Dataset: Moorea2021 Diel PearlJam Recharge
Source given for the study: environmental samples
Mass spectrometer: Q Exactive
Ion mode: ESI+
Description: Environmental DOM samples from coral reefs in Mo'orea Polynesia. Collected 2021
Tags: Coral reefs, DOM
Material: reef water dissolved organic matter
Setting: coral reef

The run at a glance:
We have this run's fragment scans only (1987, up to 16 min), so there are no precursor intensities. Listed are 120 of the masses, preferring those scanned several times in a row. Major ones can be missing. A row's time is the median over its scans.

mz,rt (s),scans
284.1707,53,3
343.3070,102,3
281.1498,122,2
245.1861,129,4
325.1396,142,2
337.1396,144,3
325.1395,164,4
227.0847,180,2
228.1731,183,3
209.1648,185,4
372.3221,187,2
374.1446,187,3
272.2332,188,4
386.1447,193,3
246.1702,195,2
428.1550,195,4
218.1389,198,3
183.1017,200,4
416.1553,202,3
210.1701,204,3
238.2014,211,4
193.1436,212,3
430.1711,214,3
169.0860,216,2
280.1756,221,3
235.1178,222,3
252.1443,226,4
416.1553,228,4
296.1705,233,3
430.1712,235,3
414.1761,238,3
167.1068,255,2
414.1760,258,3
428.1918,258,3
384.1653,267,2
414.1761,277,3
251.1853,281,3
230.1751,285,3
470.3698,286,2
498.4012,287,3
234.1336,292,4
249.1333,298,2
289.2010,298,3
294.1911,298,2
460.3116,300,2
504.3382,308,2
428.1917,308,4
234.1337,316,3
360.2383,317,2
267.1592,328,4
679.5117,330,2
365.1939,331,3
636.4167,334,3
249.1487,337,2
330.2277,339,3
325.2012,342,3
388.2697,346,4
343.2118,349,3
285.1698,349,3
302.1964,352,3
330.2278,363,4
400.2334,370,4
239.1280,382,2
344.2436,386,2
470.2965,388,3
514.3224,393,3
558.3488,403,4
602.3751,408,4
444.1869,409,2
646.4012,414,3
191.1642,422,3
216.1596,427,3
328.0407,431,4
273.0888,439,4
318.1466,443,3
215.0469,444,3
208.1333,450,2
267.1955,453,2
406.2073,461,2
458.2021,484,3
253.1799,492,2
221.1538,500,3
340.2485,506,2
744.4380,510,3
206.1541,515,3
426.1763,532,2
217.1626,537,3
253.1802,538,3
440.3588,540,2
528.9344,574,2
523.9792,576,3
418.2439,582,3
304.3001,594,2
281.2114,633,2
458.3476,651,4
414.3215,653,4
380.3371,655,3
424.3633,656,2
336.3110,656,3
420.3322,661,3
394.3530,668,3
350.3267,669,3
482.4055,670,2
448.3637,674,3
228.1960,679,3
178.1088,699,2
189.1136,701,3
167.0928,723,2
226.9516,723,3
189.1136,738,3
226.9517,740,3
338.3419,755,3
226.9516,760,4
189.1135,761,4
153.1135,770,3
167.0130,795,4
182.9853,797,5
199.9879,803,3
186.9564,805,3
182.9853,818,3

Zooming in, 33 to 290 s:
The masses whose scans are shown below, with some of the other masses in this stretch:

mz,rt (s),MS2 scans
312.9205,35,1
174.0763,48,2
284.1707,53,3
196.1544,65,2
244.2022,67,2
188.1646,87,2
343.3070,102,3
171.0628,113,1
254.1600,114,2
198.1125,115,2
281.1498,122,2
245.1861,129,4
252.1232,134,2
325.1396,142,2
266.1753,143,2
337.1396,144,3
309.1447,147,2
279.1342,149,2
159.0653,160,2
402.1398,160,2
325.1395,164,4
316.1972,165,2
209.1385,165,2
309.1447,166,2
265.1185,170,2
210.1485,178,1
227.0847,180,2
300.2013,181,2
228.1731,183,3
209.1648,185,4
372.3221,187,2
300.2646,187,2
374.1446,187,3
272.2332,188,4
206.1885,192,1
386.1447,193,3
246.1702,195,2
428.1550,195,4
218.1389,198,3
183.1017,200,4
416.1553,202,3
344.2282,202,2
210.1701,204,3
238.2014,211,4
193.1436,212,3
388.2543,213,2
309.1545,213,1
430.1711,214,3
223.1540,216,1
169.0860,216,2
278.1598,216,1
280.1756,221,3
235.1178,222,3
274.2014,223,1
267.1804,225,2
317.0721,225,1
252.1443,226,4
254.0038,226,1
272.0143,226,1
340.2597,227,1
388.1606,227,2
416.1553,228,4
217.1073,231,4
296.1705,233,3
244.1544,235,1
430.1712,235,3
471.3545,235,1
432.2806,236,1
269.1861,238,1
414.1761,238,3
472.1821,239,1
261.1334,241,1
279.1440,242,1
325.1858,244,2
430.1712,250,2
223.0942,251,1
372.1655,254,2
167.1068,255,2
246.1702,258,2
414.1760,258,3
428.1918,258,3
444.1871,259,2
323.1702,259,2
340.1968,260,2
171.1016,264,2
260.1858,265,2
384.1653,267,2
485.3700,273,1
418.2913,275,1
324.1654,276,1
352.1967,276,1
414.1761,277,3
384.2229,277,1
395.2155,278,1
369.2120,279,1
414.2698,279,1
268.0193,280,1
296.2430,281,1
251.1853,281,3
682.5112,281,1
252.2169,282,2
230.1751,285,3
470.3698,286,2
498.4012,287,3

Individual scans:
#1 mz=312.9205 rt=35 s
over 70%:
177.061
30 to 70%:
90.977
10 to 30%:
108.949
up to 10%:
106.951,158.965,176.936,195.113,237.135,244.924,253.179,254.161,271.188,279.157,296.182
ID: Likely inorganic or metal-containing ion. This scan alone may not settle the call. (p = 0.78)

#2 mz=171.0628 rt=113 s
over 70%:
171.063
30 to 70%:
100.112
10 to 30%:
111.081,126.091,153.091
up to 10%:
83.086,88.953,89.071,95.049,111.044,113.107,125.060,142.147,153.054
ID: Best ion formula, uncertain: C6H12NaO4+. The call may need more than this one scan.

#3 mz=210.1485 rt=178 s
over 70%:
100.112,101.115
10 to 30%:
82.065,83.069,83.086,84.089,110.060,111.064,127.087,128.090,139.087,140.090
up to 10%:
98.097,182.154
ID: Best ion formula, uncertain: C12H20NO2+.

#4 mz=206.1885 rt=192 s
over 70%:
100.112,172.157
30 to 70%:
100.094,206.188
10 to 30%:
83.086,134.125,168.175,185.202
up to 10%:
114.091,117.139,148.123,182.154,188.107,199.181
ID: Fragments with one fitting formula: 168.175 C11H22N+, 100.112 C6H14N+, 83.086 C6H11+. Formula: undetermined. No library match.

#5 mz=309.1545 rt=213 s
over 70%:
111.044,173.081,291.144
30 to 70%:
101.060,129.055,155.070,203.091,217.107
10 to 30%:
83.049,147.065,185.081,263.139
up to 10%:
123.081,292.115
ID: [M+H]+ of C13H24O8; a weak lead is O=C(CCCCC(=O)OCC(O)CO)OCCOCCO or something close to it. (p = 0.51).
Peak assignments: 291.144: C13H23O7+ (H2O lost); 217.107: C10H17O5+ (C3H8O3 lost); 203.091: C9H15O5+; 173.081: C8H13O4+; 155.070: C8H11O3+; 147.065: C6H11O4+; 129.055: C6H9O3+; 123.081: C8H11O+; 111.044: C6H7O2+; 101.060: C5H9O2+; 83.049: C5H7O+
Possible structures for C13H24O8 [M+H]+ (probability): O=C(CCCCC(=O)OCC(O)CO)OCCOCCO: 27%; none of these: 73%

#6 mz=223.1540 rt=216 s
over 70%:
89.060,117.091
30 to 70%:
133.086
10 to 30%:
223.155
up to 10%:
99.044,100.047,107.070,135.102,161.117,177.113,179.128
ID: [M+H]+ of C10H22O5; best candidate, uncertain: 3,6,9,12-Tetraoxatetradecan-1-ol, CCOCCOCCOCCOCCO. (p = 0.56).
Peak assignments: 223.155: C10H23O5+ (precursor); 133.086: C6H13O3+ (C4H10O2 lost); 117.091: C6H13O2+; 89.060: C4H9O2+
Possible structures for C10H22O5 [M+H]+ (probability): 3,6,9,12-Tetraoxatetradecan-1-ol, CCOCCOCCOCCOCCO: 56%; none of these: 44%

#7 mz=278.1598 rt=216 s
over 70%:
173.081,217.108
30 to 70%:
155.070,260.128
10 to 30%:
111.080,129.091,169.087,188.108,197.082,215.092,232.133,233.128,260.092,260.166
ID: Fragments with one fitting formula: 173.081 C8H13O4+, 111.080 C7H11O+. Formula: undetermined. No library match.

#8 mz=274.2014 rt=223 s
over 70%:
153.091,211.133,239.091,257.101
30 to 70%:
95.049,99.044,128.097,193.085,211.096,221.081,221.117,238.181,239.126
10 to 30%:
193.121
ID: The ion is C14H28NO4+. This scan alone may not settle the call.

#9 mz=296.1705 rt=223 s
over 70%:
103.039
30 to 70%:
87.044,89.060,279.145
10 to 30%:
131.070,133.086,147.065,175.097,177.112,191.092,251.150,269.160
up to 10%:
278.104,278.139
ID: [M+NH4]+ of C12H22O7; best candidate, uncertain: 1,4,7,10,13,16-hexaoxacyclooctadecan-2-one, O=C1COCCOCCOCCOCCOCCO1. (p = 0.66).
Peak assignments: 279.145: C12H23O7+ (NH3 lost); 269.160: C11H25O7+ (HCN lost); 251.150: C11H23O6+ (CH3NO lost); 191.092: C8H15O5+; 177.112: C8H17O4+; 175.097: C8H15O4+; 147.065: C6H11O4+; 133.086: C6H13O3+; 131.070: C6H11O3+; 103.039: C4H7O3+; 89.060: C4H9O2+; 87.044: C4H7O2+
Possible structures for C12H22O7 [M+NH4]+ (probability): 1,4,7,10,13,16-hexaoxacyclooctadecan-2-one, O=C1COCCOCCOCCOCCOCCO1: 66%; none of these: 34%

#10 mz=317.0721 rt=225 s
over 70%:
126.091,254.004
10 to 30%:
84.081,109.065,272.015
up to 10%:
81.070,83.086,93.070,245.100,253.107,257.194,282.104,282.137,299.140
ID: Losses from the precursor: C2H7N to 272.015. Fragments with one fitting formula: 109.065 C7H9O+, 93.070 C7H9+, 84.081 C5H10N+, 83.086 C6H11+, 81.070 C6H9+. Ranked ion formulas (unconfirmed): C13H18ClN2O3S+, score 0.25. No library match.

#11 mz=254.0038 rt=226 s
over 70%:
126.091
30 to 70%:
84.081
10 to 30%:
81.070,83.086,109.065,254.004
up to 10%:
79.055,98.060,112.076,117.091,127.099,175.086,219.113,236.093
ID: Formula: undetermined. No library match.

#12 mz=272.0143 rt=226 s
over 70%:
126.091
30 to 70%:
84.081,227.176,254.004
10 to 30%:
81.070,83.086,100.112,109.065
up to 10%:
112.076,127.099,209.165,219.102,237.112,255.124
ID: Losses from the precursor: H2O to 254.004. Formula: undetermined. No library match.

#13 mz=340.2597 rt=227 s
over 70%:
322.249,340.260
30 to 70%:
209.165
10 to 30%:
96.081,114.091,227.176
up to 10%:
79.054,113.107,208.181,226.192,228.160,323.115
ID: [M+H]+ of C18H33N3O3, probably O=C1CCCCCNC(=O)CCCCCNC(=O)CCCCCN1. (p = 0.75). Class: Lactams.
Peak assignments: 340.260: C18H34N3O3+ (precursor); 322.249: C18H32N3O2+ (H2O lost); 227.176: C12H23N2O2+; 226.192: C12H24N3O+; 209.165: C12H21N2O+; 114.091: C6H12NO+; 113.107: C6H13N2+; 96.081: C6H10N+
Possible structures for C18H33N3O3 [M+H]+ (probability): O=C1CCCCCNC(=O)CCCCCNC(=O)CCCCCN1: 75%; none of these: 25%

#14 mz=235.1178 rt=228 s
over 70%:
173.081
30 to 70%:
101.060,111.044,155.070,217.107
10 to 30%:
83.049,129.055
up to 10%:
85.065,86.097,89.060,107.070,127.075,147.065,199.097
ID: [M+H]+ of C10H18O6; best candidate, uncertain: 6-[2-(2-hydroxyethoxy)ethoxy]-6-oxohexanoic acid, O=C(O)CCCCC(=O)OCCOCCO. (p = 0.53). Class: Hydroxy acids and derivatives.
Peak assignments: 217.107: C10H17O5+ (H2O lost); 199.097: C10H15O4+ (2 H2O lost); 173.081: C8H13O4+ (C2H6O2 lost); 155.070: C8H11O3+; 147.065: C6H11O4+ (C4H8O2 lost); 129.055: C6H9O3+; 111.044: C6H7O2+; 107.070: C4H11O3+; 101.060: C5H9O2+; 89.060: C4H9O2+; 83.049: C5H7O+
Possible structures for C10H18O6 [M+H]+ (probability): 6-[2-(2-hydroxyethoxy)ethoxy]-6-oxohexanoic acid, O=C(O)CCCCC(=O)OCCOCCO: 53%; bis(2-hydroxyethyl) hexanedioate, O=C(CCCCC(=O)OCCO)OCCO: 18%; none of these: 29%

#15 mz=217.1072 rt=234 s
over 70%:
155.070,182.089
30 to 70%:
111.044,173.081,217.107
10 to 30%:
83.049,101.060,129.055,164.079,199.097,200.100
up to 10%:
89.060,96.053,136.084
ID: C10H17O5+; most likely C10H16O5 as [M+H]+. No structure assigned. This scan alone may not settle the call. (p = 0.73).
Peak assignments: 217.107: C10H17O5+ (precursor); 199.097: C10H15O4+ (H2O lost); 173.081: C8H13O4+ (C2H4O lost); 155.070: C8H11O3+ (C2H6O2 lost); 129.055: C6H9O3+ (C4H8O2 lost); 111.044: C6H7O2+; 101.060: C5H9O2+; 89.060: C4H9O2+; 83.049: C5H7O+
Possible structures (probability): Lactone G (AA-DEG), O=C1CCCCC(=O)OCCOCCO1 as [M+H]+: 11%; bis(2-hydroxyethyl) hexanedioate, O=C(CCCCC(=O)OCCO)OCCO as [M+H-H2O]+: 3%; none of these: 86%

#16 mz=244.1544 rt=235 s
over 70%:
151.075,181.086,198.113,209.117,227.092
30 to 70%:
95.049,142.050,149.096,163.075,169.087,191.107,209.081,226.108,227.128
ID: The ion is C12H22NO4+. This scan alone may not settle the call. (p = 0.98).
Peak assignments: 227.128: C12H19O4+ (NH3 lost); 209.117: C12H17O3+ (H2O + NH3 lost); 198.113: C10H16NO3+ (C2H6O lost); 191.107: C12H15O2+ (2 H2O + NH3 lost); 181.086: C10H13O3+; 169.087: C9H13O3+ (C3H9NO lost); 163.075: C10H11O2+; 151.075: C9H11O2+; 149.096: C10H13O+; 95.049: C6H7O+

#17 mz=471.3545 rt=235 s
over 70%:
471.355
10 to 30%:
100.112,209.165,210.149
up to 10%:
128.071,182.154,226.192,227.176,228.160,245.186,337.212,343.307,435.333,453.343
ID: [M+H]+ of C24H46N4O5; a weak lead is NCCCCCCNC(=O)CCCCC(=O)NCCCCCCNC(=O)CCCCC(=O)O or something close to it. (p = 0.52).
Peak assignments: 471.355: C24H47N4O5+ (precursor); 453.343: C24H45N4O4+ (H2O lost); 435.333: C24H43N4O3+ (2 H2O lost); 343.307: C18H39N4O2+; 245.186: C12H25N2O3+; 228.160: C12H22NO3+; 227.176: C12H23N2O2+; 226.192: C12H24N3O+; 210.149: C12H20NO2+; 209.165: C12H21N2O+; 182.154: C11H20NO+; 128.071: C6H10NO2+; 100.112: C6H14N+
Possible structures for C24H46N4O5 [M+H]+ (probability): NCCCCCCNC(=O)CCCCC(=O)NCCCCCCNC(=O)CCCCC(=O)O: 40%; none of these: 60%

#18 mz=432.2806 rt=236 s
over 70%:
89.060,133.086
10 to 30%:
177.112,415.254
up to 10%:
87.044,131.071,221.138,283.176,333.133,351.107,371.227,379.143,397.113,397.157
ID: [M+NH4]+ of C18H38O10, probably Nonaethylene glycol, OCCOCCOCCOCCOCCOCCOCCOCCOCCO. (p = 0.87).
Peak assignments: 415.254: C18H39O10+ (NH3 lost); 177.112: C8H17O4+ from *CCOCCOCCOCCO; 133.086: C6H13O3+ from *CCOCCOCCO; 89.060: C4H9O2+ from *CCOCCO; 87.044: C4H7O2+
Possible structures for C18H38O10 [M+NH4]+ (probability): Nonaethylene glycol, OCCOCCOCCOCCOCCOCCOCCOCCOCCO: 87%; none of these: 13%

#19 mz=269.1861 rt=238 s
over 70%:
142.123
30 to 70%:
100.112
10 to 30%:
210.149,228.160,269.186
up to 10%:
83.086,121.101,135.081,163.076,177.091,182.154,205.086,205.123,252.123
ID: Best ion formula, uncertain: C14H25N2O3+. This scan alone may not settle the call. (p = 0.74).
Peak assignments: 269.186: C14H25N2O3+ (precursor); 228.160: C12H22NO3+ (C2H3N lost); 210.149: C12H20NO2+ (C2H5NO lost); 205.123: C13H17O2+; 182.154: C11H20NO+ (C3H5NO2 lost); 177.091: C11H13O2+; 142.123: C8H16NO+; 135.081: C9H11O+; 121.101: C9H13+; 100.112: C6H14N+; 83.086: C6H11+

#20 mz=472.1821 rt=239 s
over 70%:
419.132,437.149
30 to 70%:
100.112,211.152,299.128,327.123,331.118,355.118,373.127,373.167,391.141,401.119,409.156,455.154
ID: The ion is C21H30NO11+.

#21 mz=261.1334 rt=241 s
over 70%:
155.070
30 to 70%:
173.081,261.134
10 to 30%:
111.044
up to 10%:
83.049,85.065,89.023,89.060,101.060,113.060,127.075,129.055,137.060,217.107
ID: Reads as magnesium adduct ion (MgC12H19N3O2+). (p = 0.65)

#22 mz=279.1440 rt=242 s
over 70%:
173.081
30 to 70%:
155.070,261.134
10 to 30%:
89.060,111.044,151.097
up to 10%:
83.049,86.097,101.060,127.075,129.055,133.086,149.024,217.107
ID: [M+H]+ of C12H22O7; a weak lead is O=C(CCCCC(=O)OCCOCCO)OCCO or something close to it. (p = 0.52). Class: Fatty Acyls.
Peak assignments: 261.134: C12H21O6+ (H2O lost); 217.107: C10H17O5+ (C2H6O2 lost); 173.081: C8H13O4+; 151.097: C6H15O4+; 129.055: C6H9O3+; 111.044: C6H7O2+; 101.060: C5H9O2+; 89.060: C4H9O2+; 83.049: C5H7O+
Possible structures for C12H22O7 [M+H]+ (probability): O=C(CCCCC(=O)OCCOCCO)OCCO: 27%; 6-[2-[2-(2-hydroxyethoxy)ethoxy]ethoxy]-6-oxohexanoic acid, O=C(O)CCCCC(=O)OCCOCCOCCO: 3%; none of these: 70%

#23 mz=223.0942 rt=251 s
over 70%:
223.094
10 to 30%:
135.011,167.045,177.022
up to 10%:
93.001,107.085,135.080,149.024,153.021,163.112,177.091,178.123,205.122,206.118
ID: Best ion formula, uncertain: C10H16NaO4+. Another ion of the same compound would help confirm this.

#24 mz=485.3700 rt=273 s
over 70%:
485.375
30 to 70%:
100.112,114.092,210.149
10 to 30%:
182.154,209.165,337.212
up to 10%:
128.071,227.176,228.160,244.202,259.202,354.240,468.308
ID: Ranked ion formulas (unconfirmed): C25H49N4O5+, score 0.58. If right, neutral C25H48N4O5, [M+H]+. Assuming C25H49N4O5+: assigned ions: 354.240 C18H32N3O4+, 259.202 C13H27N2O3+, 244.202 C12H26N3O2+, 228.160 C12H22NO3+, 227.176 C12H23N2O2+, 210.149 C12H20NO2+, 209.165 C12H21N2O+, 182.154 C11H20NO+, 128.071 C6H10NO2+, 114.092 C6H12NO+, 100.112 C6H14N+. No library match.

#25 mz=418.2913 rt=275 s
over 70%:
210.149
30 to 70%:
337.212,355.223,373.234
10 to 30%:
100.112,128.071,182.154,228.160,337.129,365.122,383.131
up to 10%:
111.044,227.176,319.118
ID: Losses from the precursor: C2H7N to 373.234. Fragments with one fitting formula: 128.071 C6H10NO2+, 111.044 C6H7O2+, 100.112 C6H14N+. Ranked ion formulas (unconfirmed): C20H40N3O6+, score 0.45. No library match.

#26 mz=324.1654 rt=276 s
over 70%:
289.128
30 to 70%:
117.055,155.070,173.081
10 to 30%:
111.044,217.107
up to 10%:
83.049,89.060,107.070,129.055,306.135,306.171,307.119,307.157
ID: [M+NH4]+ of C13H22O8; a weak lead is 6-[2-[2-(2-carboxyethoxy)ethoxy]ethoxy]-6-oxohexanoic acid, O=C(O)CCCCC(=O)OCCOCCOCCC(=O)O or something close to it. (p = 0.50).
Peak assignments: 289.128: C13H21O7+ (H2O + NH3 lost); 217.107: C10H17O5+; 173.081: C8H13O4+; 155.070: C8H11O3+; 129.055: C6H9O3+; 117.055: C5H9O3+; 111.044: C6H7O2+; 107.070: C4H11O3+; 89.060: C4H9O2+; 83.049: C5H7O+

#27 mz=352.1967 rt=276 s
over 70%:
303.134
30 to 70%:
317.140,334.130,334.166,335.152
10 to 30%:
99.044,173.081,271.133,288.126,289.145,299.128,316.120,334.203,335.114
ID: Fragments with one fitting formula: 173.081 C8H13O4+, 99.044 C5H7O2+. Formula: undetermined. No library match.

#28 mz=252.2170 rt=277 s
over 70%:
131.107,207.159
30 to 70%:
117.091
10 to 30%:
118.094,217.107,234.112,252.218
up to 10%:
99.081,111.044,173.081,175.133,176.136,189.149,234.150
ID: C12H30NO4+; most likely C12H26O4 as [M+NH4]+. No structure assigned. (p = 0.79).
Peak assignments: 252.218: C12H30NO4+ (precursor); 207.159: C10H23O4+ (C2H7N lost); 189.149: C10H21O3+; 175.133: C9H19O3+; 131.107: C7H15O2+; 117.091: C6H13O2+; 99.081: C6H11O+

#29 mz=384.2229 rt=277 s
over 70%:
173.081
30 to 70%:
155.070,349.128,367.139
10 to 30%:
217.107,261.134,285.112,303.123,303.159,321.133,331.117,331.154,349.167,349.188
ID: [M+NH4]+ of C16H30O9; a weak lead is O=C(O)CCCCC(=O)OCCOCCOCCOCCOCCO or something close to it. Some main peaks are unassigned, so the spectrum may be mixed.

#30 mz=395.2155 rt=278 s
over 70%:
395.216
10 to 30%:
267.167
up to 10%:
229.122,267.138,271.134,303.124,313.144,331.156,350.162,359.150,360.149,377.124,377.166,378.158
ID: The ion is C18H32N2NaO6+. Another ion of the same compound would help confirm this.

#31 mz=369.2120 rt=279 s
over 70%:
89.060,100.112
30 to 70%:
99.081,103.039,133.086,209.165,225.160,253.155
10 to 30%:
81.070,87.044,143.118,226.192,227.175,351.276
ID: Best ion formula, uncertain: C16H33O9+.

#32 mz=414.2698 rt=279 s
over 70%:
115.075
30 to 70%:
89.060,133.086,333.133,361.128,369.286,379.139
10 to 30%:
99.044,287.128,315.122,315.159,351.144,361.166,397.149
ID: C18H40NO9+; most likely C18H36O9 as [M+NH4]+. No structure assigned. Some main peaks are unassigned, so the spectrum may be mixed.

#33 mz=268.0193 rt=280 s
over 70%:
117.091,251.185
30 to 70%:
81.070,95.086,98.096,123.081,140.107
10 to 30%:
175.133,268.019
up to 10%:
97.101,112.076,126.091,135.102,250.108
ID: Formula: undetermined. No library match.

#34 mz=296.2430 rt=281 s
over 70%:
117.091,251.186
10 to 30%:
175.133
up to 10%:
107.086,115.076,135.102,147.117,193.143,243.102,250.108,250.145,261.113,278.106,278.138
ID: [M+NH4]+ of C14H30O5; best candidate, uncertain: CCOCC(C)OCC(C)OCC(C)OCC(C)O. (p = 0.61). Class: Organooxygen compounds.
Peak assignments: 251.186: C12H27O5+ (C2H7N lost); 193.143: C9H21O4+; 117.091: C6H13O2+; 115.076: C6H11O2+
Possible structures for C14H30O5 [M+NH4]+ (probability): CCOCC(C)OCC(C)OCC(C)OCC(C)O: 61%; 2-[2-[2-(2-ethoxypropoxy)propoxy]propoxy]propan-1-ol, CCOC(C)COC(C)COC(C)COC(C)CO: 6%; none of these: 33%

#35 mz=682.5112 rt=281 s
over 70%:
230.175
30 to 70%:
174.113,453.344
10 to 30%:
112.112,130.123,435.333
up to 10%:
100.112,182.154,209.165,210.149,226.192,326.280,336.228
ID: Fragments with one fitting formula: 174.113 C8H16NO3+, 130.123 C7H16NO+, 112.112 C7H14N+. Formula: undetermined. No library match.

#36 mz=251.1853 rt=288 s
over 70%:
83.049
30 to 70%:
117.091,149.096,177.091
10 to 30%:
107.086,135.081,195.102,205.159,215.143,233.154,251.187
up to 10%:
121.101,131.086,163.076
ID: C12H27O5+; most likely C12H26O5 as [M+H]+. No structure assigned. (p = 0.96).
Peak assignments: 251.187: C12H27O5+ (precursor); 149.096: C10H13O+; 135.081: C9H11O+; 131.086: C10H11+; 121.101: C9H13+; 117.091: C6H13O2+; 107.086: C8H11+; 83.049: C5H7O+

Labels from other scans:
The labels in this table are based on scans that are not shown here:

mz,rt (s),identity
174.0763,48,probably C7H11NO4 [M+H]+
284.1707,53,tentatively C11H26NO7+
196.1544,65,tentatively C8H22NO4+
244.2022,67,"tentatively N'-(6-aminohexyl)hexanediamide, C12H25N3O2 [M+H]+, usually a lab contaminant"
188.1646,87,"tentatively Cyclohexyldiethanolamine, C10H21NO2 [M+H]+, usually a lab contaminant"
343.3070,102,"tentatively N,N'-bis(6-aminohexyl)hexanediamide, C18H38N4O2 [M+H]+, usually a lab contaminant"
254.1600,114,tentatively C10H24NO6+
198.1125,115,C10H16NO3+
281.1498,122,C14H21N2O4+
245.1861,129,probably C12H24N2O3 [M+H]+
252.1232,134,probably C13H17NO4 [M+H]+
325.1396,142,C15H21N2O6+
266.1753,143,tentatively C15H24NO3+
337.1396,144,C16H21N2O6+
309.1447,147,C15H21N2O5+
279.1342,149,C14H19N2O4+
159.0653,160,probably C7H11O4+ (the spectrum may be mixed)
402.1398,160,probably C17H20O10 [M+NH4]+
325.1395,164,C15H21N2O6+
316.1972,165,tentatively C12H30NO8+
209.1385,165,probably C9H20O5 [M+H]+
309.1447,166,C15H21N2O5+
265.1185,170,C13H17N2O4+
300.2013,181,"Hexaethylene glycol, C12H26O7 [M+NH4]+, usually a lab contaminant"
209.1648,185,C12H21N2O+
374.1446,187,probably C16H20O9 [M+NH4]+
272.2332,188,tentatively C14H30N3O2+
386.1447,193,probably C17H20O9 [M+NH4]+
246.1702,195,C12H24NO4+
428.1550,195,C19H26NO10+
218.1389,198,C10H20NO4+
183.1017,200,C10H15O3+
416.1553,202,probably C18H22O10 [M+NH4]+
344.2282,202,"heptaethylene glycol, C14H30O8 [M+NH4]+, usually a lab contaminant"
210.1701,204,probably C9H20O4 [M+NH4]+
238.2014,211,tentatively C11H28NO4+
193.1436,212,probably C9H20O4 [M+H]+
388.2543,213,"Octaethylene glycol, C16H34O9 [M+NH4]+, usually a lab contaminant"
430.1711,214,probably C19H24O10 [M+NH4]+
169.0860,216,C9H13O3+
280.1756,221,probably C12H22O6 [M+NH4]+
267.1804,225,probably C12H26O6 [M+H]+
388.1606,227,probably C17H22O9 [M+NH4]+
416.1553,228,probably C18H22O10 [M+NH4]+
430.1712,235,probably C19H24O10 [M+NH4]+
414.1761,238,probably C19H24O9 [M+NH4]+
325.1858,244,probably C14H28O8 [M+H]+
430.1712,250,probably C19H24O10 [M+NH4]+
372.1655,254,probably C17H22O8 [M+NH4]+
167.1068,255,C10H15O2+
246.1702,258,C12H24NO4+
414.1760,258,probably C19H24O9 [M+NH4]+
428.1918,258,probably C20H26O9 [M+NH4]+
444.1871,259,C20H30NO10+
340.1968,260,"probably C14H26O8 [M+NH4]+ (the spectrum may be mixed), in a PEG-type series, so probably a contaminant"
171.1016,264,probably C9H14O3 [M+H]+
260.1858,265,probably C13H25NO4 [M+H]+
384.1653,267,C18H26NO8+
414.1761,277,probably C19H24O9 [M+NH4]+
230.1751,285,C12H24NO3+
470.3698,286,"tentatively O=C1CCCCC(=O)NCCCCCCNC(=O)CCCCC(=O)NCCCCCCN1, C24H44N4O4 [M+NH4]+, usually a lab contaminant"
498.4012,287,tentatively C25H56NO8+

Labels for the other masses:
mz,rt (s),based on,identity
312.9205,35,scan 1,probably an inorganic or metal-containing ion
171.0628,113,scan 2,tentatively C6H12NaO4+
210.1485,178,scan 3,tentatively C12H20NO2+
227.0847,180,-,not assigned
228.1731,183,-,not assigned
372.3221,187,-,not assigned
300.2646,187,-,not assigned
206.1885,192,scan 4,not assigned
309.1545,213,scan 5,"tentatively O=C(CCCCC(=O)OCC(O)CO)OCCOCCO or an isomer, C13H24O8 [M+H]+, usually a lab contaminant"
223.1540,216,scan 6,"tentatively 3,6,9,12-Tetraoxatetradecan-1-ol, C10H22O5 [M+H]+, usually a lab contaminant"
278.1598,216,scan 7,not assigned
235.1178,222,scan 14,"tentatively 6-[2-(2-hydroxyethoxy)ethoxy]-6-oxohexanoic acid, C10H18O6 [M+H]+, usually a lab contaminant"
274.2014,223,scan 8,probably C14H28NO4+
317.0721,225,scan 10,not assigned
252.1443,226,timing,"probably [M+NH4]+ of the molecule that gives 235.1178 (C10H18O6), usually a lab contaminant"
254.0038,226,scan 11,not assigned
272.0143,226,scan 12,not assigned
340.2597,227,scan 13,"likely O=C1CCCCCNC(=O)CCCCCNC(=O)CCCCCN1, C18H33N3O3 [M+H]+, usually a lab contaminant"
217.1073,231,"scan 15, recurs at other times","probably C10H16O5 [M+H]+ (perhaps background, or a peak's tail)"
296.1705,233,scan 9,"tentatively 1,4,7,10,13,16-hexaoxacyclooctadecan-2-one, C12H22O7 [M+NH4]+, usually a lab contaminant"
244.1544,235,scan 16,probably C12H22NO4+
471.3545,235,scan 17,"tentatively NCCCCCCNC(=O)CCCCC(=O)NCCCCCCNC(=O)CCCCC(=O)O or an isomer, C24H46N4O5 [M+H]+, usually a lab contaminant"
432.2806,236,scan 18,"likely Nonaethylene glycol, C18H38O10 [M+NH4]+, usually a lab contaminant"
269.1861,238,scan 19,tentatively C14H25N2O3+
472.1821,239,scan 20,probably C21H30NO11+
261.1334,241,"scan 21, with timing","probably [M+H-H2O]+ of the molecule that gives 279.1440 (tentatively O=C(CCCCC(=O)OCCOCCO)OCCO or an isomer), usually a lab contaminant"
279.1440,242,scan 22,"tentatively O=C(CCCCC(=O)OCCOCCO)OCCO or an isomer, C12H22O7 [M+H]+, usually a lab contaminant"
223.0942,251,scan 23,tentatively C10H16NaO4+
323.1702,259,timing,"probably [M+H]+ of the molecule that gives 340.1968 (C14H26O8), in a PEG-type series, so probably a contaminant"
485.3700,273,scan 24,not assigned
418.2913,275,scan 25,not assigned
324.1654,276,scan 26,"tentatively 6-[2-[2-(2-carboxyethoxy)ethoxy]ethoxy]-6-oxohexanoic acid or an isomer, C13H22O8 [M+NH4]+"
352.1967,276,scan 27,not assigned
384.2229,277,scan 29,"tentatively O=C(O)CCCCC(=O)OCCOCCOCCOCCOCCO or an isomer, C16H30O9 [M+NH4]+ (the spectrum may be mixed), usually a lab contaminant"
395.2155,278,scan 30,probably C18H32N2NaO6+
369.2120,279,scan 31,tentatively C16H33O9+
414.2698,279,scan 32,probably C18H36O9 [M+NH4]+ (the spectrum may be mixed)
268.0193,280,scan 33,not assigned
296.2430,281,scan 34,"tentatively CCOCC(C)OCC(C)OCC(C)OCC(C)O, C14H30O5 [M+NH4]+, usually a lab contaminant"
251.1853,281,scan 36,probably C12H26O5 [M+H]+
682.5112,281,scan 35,not assigned
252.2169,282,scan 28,probably C12H26O4 [M+NH4]+

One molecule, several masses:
- At 222 s, 2 masses probably come from one molecule, tentatively 6-[2-(2-hydroxyethoxy)ethoxy]-6-oxohexanoic acid (C10H18O6), usually a lab contaminant: 235.1178 [M+H]+ and 252.1443 [M+NH4]+.
- At 242 s, 2 masses probably come from one molecule, tentatively O=C(CCCCC(=O)OCCOCCO)OCCO or an isomer (C12H22O7), usually a lab contaminant: 279.1440 [M+H]+ and 261.1334 [M+H-H2O]+.
- At 260 s, 2 masses probably come from one molecule, C14H26O8, in a PEG-type series, so probably a contaminant: 340.1968 [M+NH4]+ and 323.1702 [M+H]+.